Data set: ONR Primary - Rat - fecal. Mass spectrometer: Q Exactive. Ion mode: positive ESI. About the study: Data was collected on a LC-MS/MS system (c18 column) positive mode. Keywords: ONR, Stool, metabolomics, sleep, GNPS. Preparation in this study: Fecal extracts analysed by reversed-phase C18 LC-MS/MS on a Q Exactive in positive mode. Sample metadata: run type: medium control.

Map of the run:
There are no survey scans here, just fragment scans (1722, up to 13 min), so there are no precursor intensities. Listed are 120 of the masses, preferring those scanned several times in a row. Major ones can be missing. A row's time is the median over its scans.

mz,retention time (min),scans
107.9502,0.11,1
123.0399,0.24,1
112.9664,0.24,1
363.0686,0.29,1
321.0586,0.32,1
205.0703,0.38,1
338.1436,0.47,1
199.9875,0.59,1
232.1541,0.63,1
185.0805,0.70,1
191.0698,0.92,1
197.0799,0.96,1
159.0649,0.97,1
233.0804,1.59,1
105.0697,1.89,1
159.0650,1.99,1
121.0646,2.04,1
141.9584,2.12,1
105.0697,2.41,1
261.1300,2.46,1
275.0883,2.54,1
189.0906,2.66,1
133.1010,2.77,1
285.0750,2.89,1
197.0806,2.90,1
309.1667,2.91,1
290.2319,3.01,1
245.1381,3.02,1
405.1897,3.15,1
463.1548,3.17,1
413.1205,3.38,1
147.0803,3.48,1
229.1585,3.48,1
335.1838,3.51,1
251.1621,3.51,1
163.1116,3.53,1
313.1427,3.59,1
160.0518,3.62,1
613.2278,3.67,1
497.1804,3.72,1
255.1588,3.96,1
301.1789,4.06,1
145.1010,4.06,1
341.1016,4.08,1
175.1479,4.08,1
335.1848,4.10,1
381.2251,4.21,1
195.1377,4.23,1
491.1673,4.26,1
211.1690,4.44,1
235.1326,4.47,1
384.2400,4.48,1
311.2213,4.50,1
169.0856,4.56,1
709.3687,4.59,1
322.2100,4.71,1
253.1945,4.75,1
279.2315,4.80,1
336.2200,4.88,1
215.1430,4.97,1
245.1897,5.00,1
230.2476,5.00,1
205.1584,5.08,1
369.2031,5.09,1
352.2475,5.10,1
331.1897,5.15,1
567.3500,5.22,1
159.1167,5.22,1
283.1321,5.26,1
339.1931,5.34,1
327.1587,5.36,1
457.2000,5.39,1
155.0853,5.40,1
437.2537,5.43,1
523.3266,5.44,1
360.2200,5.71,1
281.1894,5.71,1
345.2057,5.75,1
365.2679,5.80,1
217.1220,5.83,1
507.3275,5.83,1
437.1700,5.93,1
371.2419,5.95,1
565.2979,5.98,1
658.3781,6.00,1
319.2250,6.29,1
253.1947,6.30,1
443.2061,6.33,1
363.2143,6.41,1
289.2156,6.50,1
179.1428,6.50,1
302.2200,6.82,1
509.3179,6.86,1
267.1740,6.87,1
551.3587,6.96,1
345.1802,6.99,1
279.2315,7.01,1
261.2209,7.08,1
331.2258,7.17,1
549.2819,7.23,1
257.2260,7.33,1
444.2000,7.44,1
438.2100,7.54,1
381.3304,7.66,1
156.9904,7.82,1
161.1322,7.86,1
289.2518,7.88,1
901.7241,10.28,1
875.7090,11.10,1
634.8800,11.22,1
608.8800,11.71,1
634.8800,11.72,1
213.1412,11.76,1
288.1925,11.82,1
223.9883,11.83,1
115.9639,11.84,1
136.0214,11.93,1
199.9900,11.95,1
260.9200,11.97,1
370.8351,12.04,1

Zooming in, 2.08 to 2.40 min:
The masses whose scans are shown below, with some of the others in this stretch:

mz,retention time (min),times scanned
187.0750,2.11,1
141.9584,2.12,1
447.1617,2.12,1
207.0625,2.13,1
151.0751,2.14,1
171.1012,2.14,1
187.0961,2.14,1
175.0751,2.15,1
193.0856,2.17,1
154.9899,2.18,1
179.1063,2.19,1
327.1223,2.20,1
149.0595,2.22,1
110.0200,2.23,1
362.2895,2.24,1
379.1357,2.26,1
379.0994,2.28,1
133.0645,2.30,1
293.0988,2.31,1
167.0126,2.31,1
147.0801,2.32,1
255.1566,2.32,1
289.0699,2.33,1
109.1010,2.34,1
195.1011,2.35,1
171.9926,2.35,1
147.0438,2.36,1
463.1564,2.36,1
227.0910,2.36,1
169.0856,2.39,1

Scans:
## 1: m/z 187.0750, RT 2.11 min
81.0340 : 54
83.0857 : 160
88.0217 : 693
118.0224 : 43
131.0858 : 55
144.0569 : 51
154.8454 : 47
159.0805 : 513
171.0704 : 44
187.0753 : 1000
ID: The ion is C12H11O2+.

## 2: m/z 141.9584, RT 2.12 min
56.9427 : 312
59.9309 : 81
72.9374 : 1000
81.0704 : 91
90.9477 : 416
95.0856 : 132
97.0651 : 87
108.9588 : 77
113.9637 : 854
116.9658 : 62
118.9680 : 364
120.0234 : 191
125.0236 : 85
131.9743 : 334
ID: Reads as inorganic or metal-containing ion.

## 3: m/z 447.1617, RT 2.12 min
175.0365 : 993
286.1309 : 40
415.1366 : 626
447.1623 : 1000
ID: Best ion formula, uncertain: C21H28NaO9+.
Peak assignments: 447.1623 = C21H28NaO9+ precursor; 415.1366 = C20H24NaO8+ (loss of CH4O); 175.0365 = C8H8NaO3+

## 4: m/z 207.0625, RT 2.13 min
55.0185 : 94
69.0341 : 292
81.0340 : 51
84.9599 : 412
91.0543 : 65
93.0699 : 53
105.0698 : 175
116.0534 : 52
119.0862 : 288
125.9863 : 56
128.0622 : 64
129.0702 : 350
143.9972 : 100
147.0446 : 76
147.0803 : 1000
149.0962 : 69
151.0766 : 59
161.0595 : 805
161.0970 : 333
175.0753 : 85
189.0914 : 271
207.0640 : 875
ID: The ion is C9H12NaO4+. This ion alone may not settle the call.

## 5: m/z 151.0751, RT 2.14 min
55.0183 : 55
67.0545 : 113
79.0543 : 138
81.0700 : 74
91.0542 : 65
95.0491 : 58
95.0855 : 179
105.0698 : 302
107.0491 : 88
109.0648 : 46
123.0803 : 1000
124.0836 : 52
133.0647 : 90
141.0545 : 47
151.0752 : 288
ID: The ion is C9H11O2+.
Peak assignments: 151.0752 = C9H11O2+ precursor; 133.0647 = C9H9O+ (loss of H2O); 123.0803 = C8H11O+ (loss of CO); 109.0648 = C7H9O+ (loss of C2H2O); 107.0491 = C7H7O+ (loss of C2H4O); 105.0698 = C8H9+ (loss of CH2O2); 95.0855 = C7H11+ (loss of C2O2); 95.0491 = C6H7O+ (loss of C3H4O); 91.0542 = C7H7+ (loss of C2H4O2); 81.0700 = C6H9+ (loss of C3H2O2); 79.0543 = C6H7+ (loss of C3H4O2); 67.0545 = C5H7+ (loss of C4H4O2); 55.0183 = C3H3O+ (loss of C6H8O)

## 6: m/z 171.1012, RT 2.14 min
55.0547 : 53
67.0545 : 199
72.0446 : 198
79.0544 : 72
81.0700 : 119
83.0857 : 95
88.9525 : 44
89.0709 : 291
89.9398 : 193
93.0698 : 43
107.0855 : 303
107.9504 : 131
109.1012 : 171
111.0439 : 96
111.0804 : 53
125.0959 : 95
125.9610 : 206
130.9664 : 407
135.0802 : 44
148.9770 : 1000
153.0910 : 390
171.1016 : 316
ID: C9H15O3+; most likely C9H14O3 as [M+H]+. No structure assigned. Much of the strong signal is not assigned to this ion.

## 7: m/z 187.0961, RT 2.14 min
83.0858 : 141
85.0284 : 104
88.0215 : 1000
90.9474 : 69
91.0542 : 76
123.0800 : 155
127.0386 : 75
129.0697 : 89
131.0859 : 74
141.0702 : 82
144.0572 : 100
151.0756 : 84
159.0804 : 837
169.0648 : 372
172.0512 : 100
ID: Losses from the precursor: CH2O2 + H2O to 123.0800. By mass alone: 127.0386 C6H7O3+, 123.0800 C8H11O+, 85.0284 C4H5O2+, 83.0858 C6H11+. Formula: undetermined. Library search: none.

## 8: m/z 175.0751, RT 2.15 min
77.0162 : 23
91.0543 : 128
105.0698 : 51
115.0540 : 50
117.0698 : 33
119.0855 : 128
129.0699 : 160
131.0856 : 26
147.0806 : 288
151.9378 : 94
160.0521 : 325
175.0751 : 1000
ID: The ion is C11H11O2+. This scan alone may not settle the call.
Peak assignments: 175.0751 = C11H11O2+ precursor; 160.0521 = C10H8O2+•; 147.0806 = C10H11O+ (loss of CO); 131.0856 = C10H11+ (loss of CO2); 129.0699 = C10H9+ (loss of CH2O2); 119.0855 = C9H11+ (loss of C2O2); 117.0698 = C9H9+ (loss of C2H2O2); 115.0540 = C9H7+ (loss of C2H4O2); 105.0698 = C8H9+ (loss of C3H2O2); 91.0543 = C7H7+ (loss of C4H4O2)

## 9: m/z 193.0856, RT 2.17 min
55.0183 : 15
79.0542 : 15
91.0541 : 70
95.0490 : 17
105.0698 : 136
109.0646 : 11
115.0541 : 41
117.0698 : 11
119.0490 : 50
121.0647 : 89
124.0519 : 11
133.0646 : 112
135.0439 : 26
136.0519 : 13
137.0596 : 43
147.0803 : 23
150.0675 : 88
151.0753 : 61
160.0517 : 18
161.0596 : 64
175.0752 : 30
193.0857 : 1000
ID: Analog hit: Vanylglycol | COc1cc(C(O)CO)ccc1O | [M+H-H2O]+ | delta +26.0157 | +C2H2. (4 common, 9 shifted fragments) That gives C11H13O3+. The link is tentative.
Peak assignments: 193.0857 = C11H13O3+ precursor; 175.0752 = C11H11O2+ (loss of H2O); 161.0596 = C10H9O2+ (loss of CH4O); 160.0517 = C10H8O2+•; 151.0753 = C9H11O2+ (loss of C2H2O); 150.0675 = C9H10O2+•; 147.0803 = C10H11O+ (loss of CH2O2); 137.0596 = C8H9O2+ (loss of C3H4O); 135.0439 = C8H7O2+ (loss of C3H6O); 133.0646 = C9H9O+ (loss of C2H4O2); 121.0647 = C8H9O+ (loss of C3H4O2); 119.0490 = C8H7O+ (loss of C3H6O2); 117.0698 = C9H9+ (loss of C2H4O3); 115.0541 = C9H7+ (loss of C2H6O3); 105.0698 = C8H9+ (loss of C3H4O3); 95.0490 = C6H7O+ (loss of C5H6O2); 91.0541 = C7H7+ (loss of C4H6O3); 79.0542 = C6H7+ (loss of C5H6O3)

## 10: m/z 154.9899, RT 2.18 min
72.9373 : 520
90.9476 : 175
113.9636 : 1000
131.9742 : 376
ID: Reads as inorganic or metal-containing ion.

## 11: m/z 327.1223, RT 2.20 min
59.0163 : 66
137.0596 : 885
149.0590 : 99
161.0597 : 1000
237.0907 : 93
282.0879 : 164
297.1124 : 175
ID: Best ion formula, uncertain: C19H19O5+.
Peak assignments: 297.1124 = C18H17O4+ (loss of CH2O); 282.0879 = C17H14O4+•; 237.0907 = C16H13O2+ (loss of C3H6O3); 161.0597 = C10H9O2+ (loss of C9H10O3); 149.0590 = C9H9O2+ (loss of C10H10O3); 137.0596 = C8H9O2+ (loss of C11H10O3)

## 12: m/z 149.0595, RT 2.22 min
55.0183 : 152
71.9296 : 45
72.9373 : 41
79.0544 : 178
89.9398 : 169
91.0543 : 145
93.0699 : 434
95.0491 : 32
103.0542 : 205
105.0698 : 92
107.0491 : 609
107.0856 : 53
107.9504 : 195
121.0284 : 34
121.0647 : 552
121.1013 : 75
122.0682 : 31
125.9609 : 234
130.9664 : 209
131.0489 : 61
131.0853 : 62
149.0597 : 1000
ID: The ion is C9H9O2+.
Peak assignments: 149.0597 = C9H9O2+ precursor; 131.0489 = C9H7O+ (loss of H2O); 121.0647 = C8H9O+ (loss of CO); 121.0284 = C7H5O2+ (loss of C2H4); 107.0491 = C7H7O+ (loss of C2H2O); 105.0698 = C8H9+ (loss of CO2); 103.0542 = C8H7+ (loss of CH2O2); 95.0491 = C6H7O+ (loss of C3H2O); 93.0699 = C7H9+ (loss of C2O2); 91.0543 = C7H7+ (loss of C2H2O2); 79.0544 = C6H7+ (loss of C3H2O2); 55.0183 = C3H3O+ (loss of C6H6O)

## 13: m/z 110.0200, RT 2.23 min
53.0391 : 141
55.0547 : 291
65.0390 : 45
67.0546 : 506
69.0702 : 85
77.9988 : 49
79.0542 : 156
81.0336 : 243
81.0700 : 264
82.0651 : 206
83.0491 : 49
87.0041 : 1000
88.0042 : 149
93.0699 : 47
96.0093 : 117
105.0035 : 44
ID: Reads as inorganic or metal-containing ion. This scan alone may not settle the call.

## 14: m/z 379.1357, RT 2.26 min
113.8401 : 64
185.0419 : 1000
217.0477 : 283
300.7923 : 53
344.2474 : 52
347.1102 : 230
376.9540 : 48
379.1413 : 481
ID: Best ion formula, uncertain: C17H24NaO8+.
Peak assignments: 347.1102 = C16H20NaO7+ (loss of CH4O); 217.0477 = C10H10NaO4+ (loss of C7H14O4); 185.0419 = C6H10NaO5+ (loss of C11H14O3)

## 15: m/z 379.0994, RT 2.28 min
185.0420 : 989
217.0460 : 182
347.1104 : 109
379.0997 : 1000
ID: C16H20NaO9+; most likely C16H20O9 as [M+Na]+. No structure assigned.
Chance of each structure for C16H20O9 [M+Na]+: 0.07 Feruloyl Hexoside, COc1cc(C=CC(=O)OC2OC(CO)C(O)C(O)C2O)ccc1O; 0.07 COc1cc(C=CC(=O)O)ccc1OC1OC(CO)C(O)C(O)C1O; 0.03 C=CC1C=C2CC(OC3OC(CO)C(O)C(O)C3O)OC=C2C(=O)O1; 0.83 none of these
Peak assignments: 379.0997 = C16H20NaO9+ precursor; 185.0420 = C6H10NaO5+ (loss of C10H10O4)

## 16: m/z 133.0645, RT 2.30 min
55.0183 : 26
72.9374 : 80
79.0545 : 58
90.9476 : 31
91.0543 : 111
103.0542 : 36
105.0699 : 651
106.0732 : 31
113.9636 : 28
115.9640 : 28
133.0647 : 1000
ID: The ion is C9H9O+.
Peak assignments: 133.0647 = C9H9O+ precursor; 105.0699 = C8H9+ (loss of CO); 103.0542 = C8H7+ (loss of CH2O); 91.0543 = C7H7+ (loss of C2H2O); 79.0545 = C6H7+ (loss of C3H2O); 55.0183 = C3H3O+ (loss of C6H6)

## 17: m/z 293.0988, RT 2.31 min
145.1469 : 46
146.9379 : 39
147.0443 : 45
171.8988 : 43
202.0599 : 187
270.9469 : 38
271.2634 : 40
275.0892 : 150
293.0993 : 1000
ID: Best ion formula, uncertain: C13H18NaO6+.
Peak assignments: 293.0993 = C13H18NaO6+ precursor; 275.0892 = C13H16NaO5+ (loss of H2O); 202.0599 = C10H11NaO3+•; 147.0443 = C9H7O2+

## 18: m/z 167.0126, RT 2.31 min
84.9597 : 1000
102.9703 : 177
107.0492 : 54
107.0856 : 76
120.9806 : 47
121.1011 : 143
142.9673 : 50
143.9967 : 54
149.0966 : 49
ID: Reads as inorganic or metal-containing ion. This scan alone may not settle the call.

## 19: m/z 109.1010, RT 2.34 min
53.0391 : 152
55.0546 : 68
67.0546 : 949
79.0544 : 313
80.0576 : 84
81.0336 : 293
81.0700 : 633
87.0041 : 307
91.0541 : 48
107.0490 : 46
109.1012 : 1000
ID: The ion is C8H13+.
Peak assignments: 109.1012 = C8H13+ precursor; 81.0700 = C6H9+ (loss of C2H4); 79.0544 = C6H7+ (loss of C2H6); 67.0546 = C5H7+ (loss of C3H6); 55.0546 = C4H7+ (loss of C4H6); 53.0391 = C4H5+ (loss of C4H8)

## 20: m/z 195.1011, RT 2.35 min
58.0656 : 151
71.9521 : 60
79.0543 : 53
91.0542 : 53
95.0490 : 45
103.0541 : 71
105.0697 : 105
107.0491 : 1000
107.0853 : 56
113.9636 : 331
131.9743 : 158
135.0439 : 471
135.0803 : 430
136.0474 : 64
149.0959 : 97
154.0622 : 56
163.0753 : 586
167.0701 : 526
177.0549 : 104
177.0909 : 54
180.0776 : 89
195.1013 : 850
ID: The ion is C11H15O3+.
Peak assignments: 195.1013 = C11H15O3+ precursor; 177.0909 = C11H13O2+ (loss of H2O); 167.0701 = C9H11O3+ (loss of C2H4); 163.0753 = C10H11O2+ (loss of CH4O); 149.0959 = C10H13O+ (loss of CH2O2); 135.0803 = C9H11O+ (loss of C2H4O2); 135.0439 = C8H7O2+ (loss of C3H8O); 107.0853 = C8H11+ (loss of C3H4O3); 107.0491 = C7H7O+ (loss of C4H8O2); 105.0697 = C8H9+ (loss of C3H6O3); 103.0541 = C8H7+ (loss of C3H8O3); 95.0490 = C6H7O+ (loss of C5H8O2); 91.0542 = C7H7+ (loss of C4H8O3); 79.0543 = C6H7+ (loss of C5H8O3)

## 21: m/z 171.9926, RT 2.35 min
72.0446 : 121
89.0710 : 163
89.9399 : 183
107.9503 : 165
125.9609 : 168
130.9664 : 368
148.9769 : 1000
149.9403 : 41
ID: Reads as inorganic or metal-containing ion.

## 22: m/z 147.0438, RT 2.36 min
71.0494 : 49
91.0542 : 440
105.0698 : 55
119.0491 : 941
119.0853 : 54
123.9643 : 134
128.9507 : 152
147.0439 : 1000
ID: The ion is C9H7O2+. May be an in-source fragment.
Peak assignments: 147.0439 = C9H7O2+ precursor; 119.0491 = C8H7O+ (loss of CO); 91.0542 = C7H7+ (loss of C2O2)

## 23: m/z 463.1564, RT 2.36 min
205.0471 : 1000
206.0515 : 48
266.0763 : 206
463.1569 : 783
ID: Tentatively COc1cc(C(O)C(CO)Oc2c(OC)cc(C(O)C(O)CO)cc2OC)ccc1O (C21H28O10, [M+Na]+).
Chance of each structure for C21H28O10 [M+Na]+: 0.58 COc1cc(C(O)C(CO)Oc2c(OC)cc(C(O)C(O)CO)cc2OC)ccc1O; 0.42 none of these
Peak assignments: 463.1569 = C21H28NaO10+ precursor; 266.0763 = C11H15NaO6+•; 205.0471 = C9H10NaO4+

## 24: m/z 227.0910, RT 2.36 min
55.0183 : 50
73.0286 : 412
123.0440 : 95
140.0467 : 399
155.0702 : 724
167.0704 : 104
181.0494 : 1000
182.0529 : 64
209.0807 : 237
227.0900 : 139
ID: Likely COc1cc(C(=O)CCO)cc(OC)c1O (C11H14O5, [M+H]+). Class: Organooxygen compounds.
Chance of each structure for C11H14O5 [M+H]+: 0.73 COc1cc(C(=O)CCO)cc(OC)c1O; 0.27 none of these
Peak assignments: 227.0900 = C11H15O5+ precursor; 209.0807 = C11H13O4+ (loss of H2O); 181.0494 = C9H9O4+ (loss of C2H6O); 167.0704 = C9H11O3+ (loss of C2H4O2); 155.0702 = C8H11O3+ (*c1cc(OC)c(O)c(OC)c1); 140.0467 = C7H8O3+•; 123.0440 = C7H7O2+ (loss of C4H8O3); 73.0286 = C3H5O2+ (loss of C8H10O3); 55.0183 = C3H3O+ (loss of C8H12O4)

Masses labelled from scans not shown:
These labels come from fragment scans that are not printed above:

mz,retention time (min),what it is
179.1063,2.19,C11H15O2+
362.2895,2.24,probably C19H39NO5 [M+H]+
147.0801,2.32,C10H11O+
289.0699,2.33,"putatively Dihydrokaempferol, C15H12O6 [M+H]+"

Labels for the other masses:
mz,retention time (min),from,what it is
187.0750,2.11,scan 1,probably C12H11O2+
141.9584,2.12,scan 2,probably an inorganic or metal-containing ion
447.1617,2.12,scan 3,tentatively C21H28NaO9+
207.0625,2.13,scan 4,probably C9H12NaO4+
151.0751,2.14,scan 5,C9H11O2+
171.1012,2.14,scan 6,probably C9H14O3 [M+H]+ (the spectrum may be mixed)
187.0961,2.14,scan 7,unknown
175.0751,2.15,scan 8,probably C11H11O2+
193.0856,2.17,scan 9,C11H13O3+
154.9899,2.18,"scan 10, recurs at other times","probably an inorganic or metal-containing ion (perhaps background, or a peak's tail)"
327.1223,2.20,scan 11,tentatively C19H19O5+
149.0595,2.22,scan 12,C9H9O2+
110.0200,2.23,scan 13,probably an inorganic or metal-containing ion
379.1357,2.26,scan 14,tentatively C17H24NaO8+
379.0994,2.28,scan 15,probably C16H20O9 [M+Na]+
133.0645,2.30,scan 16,C9H9O+
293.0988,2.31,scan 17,tentatively C13H18NaO6+
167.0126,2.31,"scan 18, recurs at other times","probably an inorganic or metal-containing ion (perhaps background, or a peak's tail)"
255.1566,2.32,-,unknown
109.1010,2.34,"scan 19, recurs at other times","C8H13+ (perhaps background, or a peak's tail)"
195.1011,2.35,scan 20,C11H15O3+
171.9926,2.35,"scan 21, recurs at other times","probably an inorganic or metal-containing ion (perhaps background, or a peak's tail)"
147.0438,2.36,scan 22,probably C9H7O2+
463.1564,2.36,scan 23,"tentatively COc1cc(C(O)C(CO)Oc2c(OC)cc(C(O)C(O)CO)cc2OC)ccc1O, C21H28O10 [M+Na]+"
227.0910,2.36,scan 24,"likely COc1cc(C(=O)CCO)cc(OC)c1O, C11H14O5 [M+H]+"
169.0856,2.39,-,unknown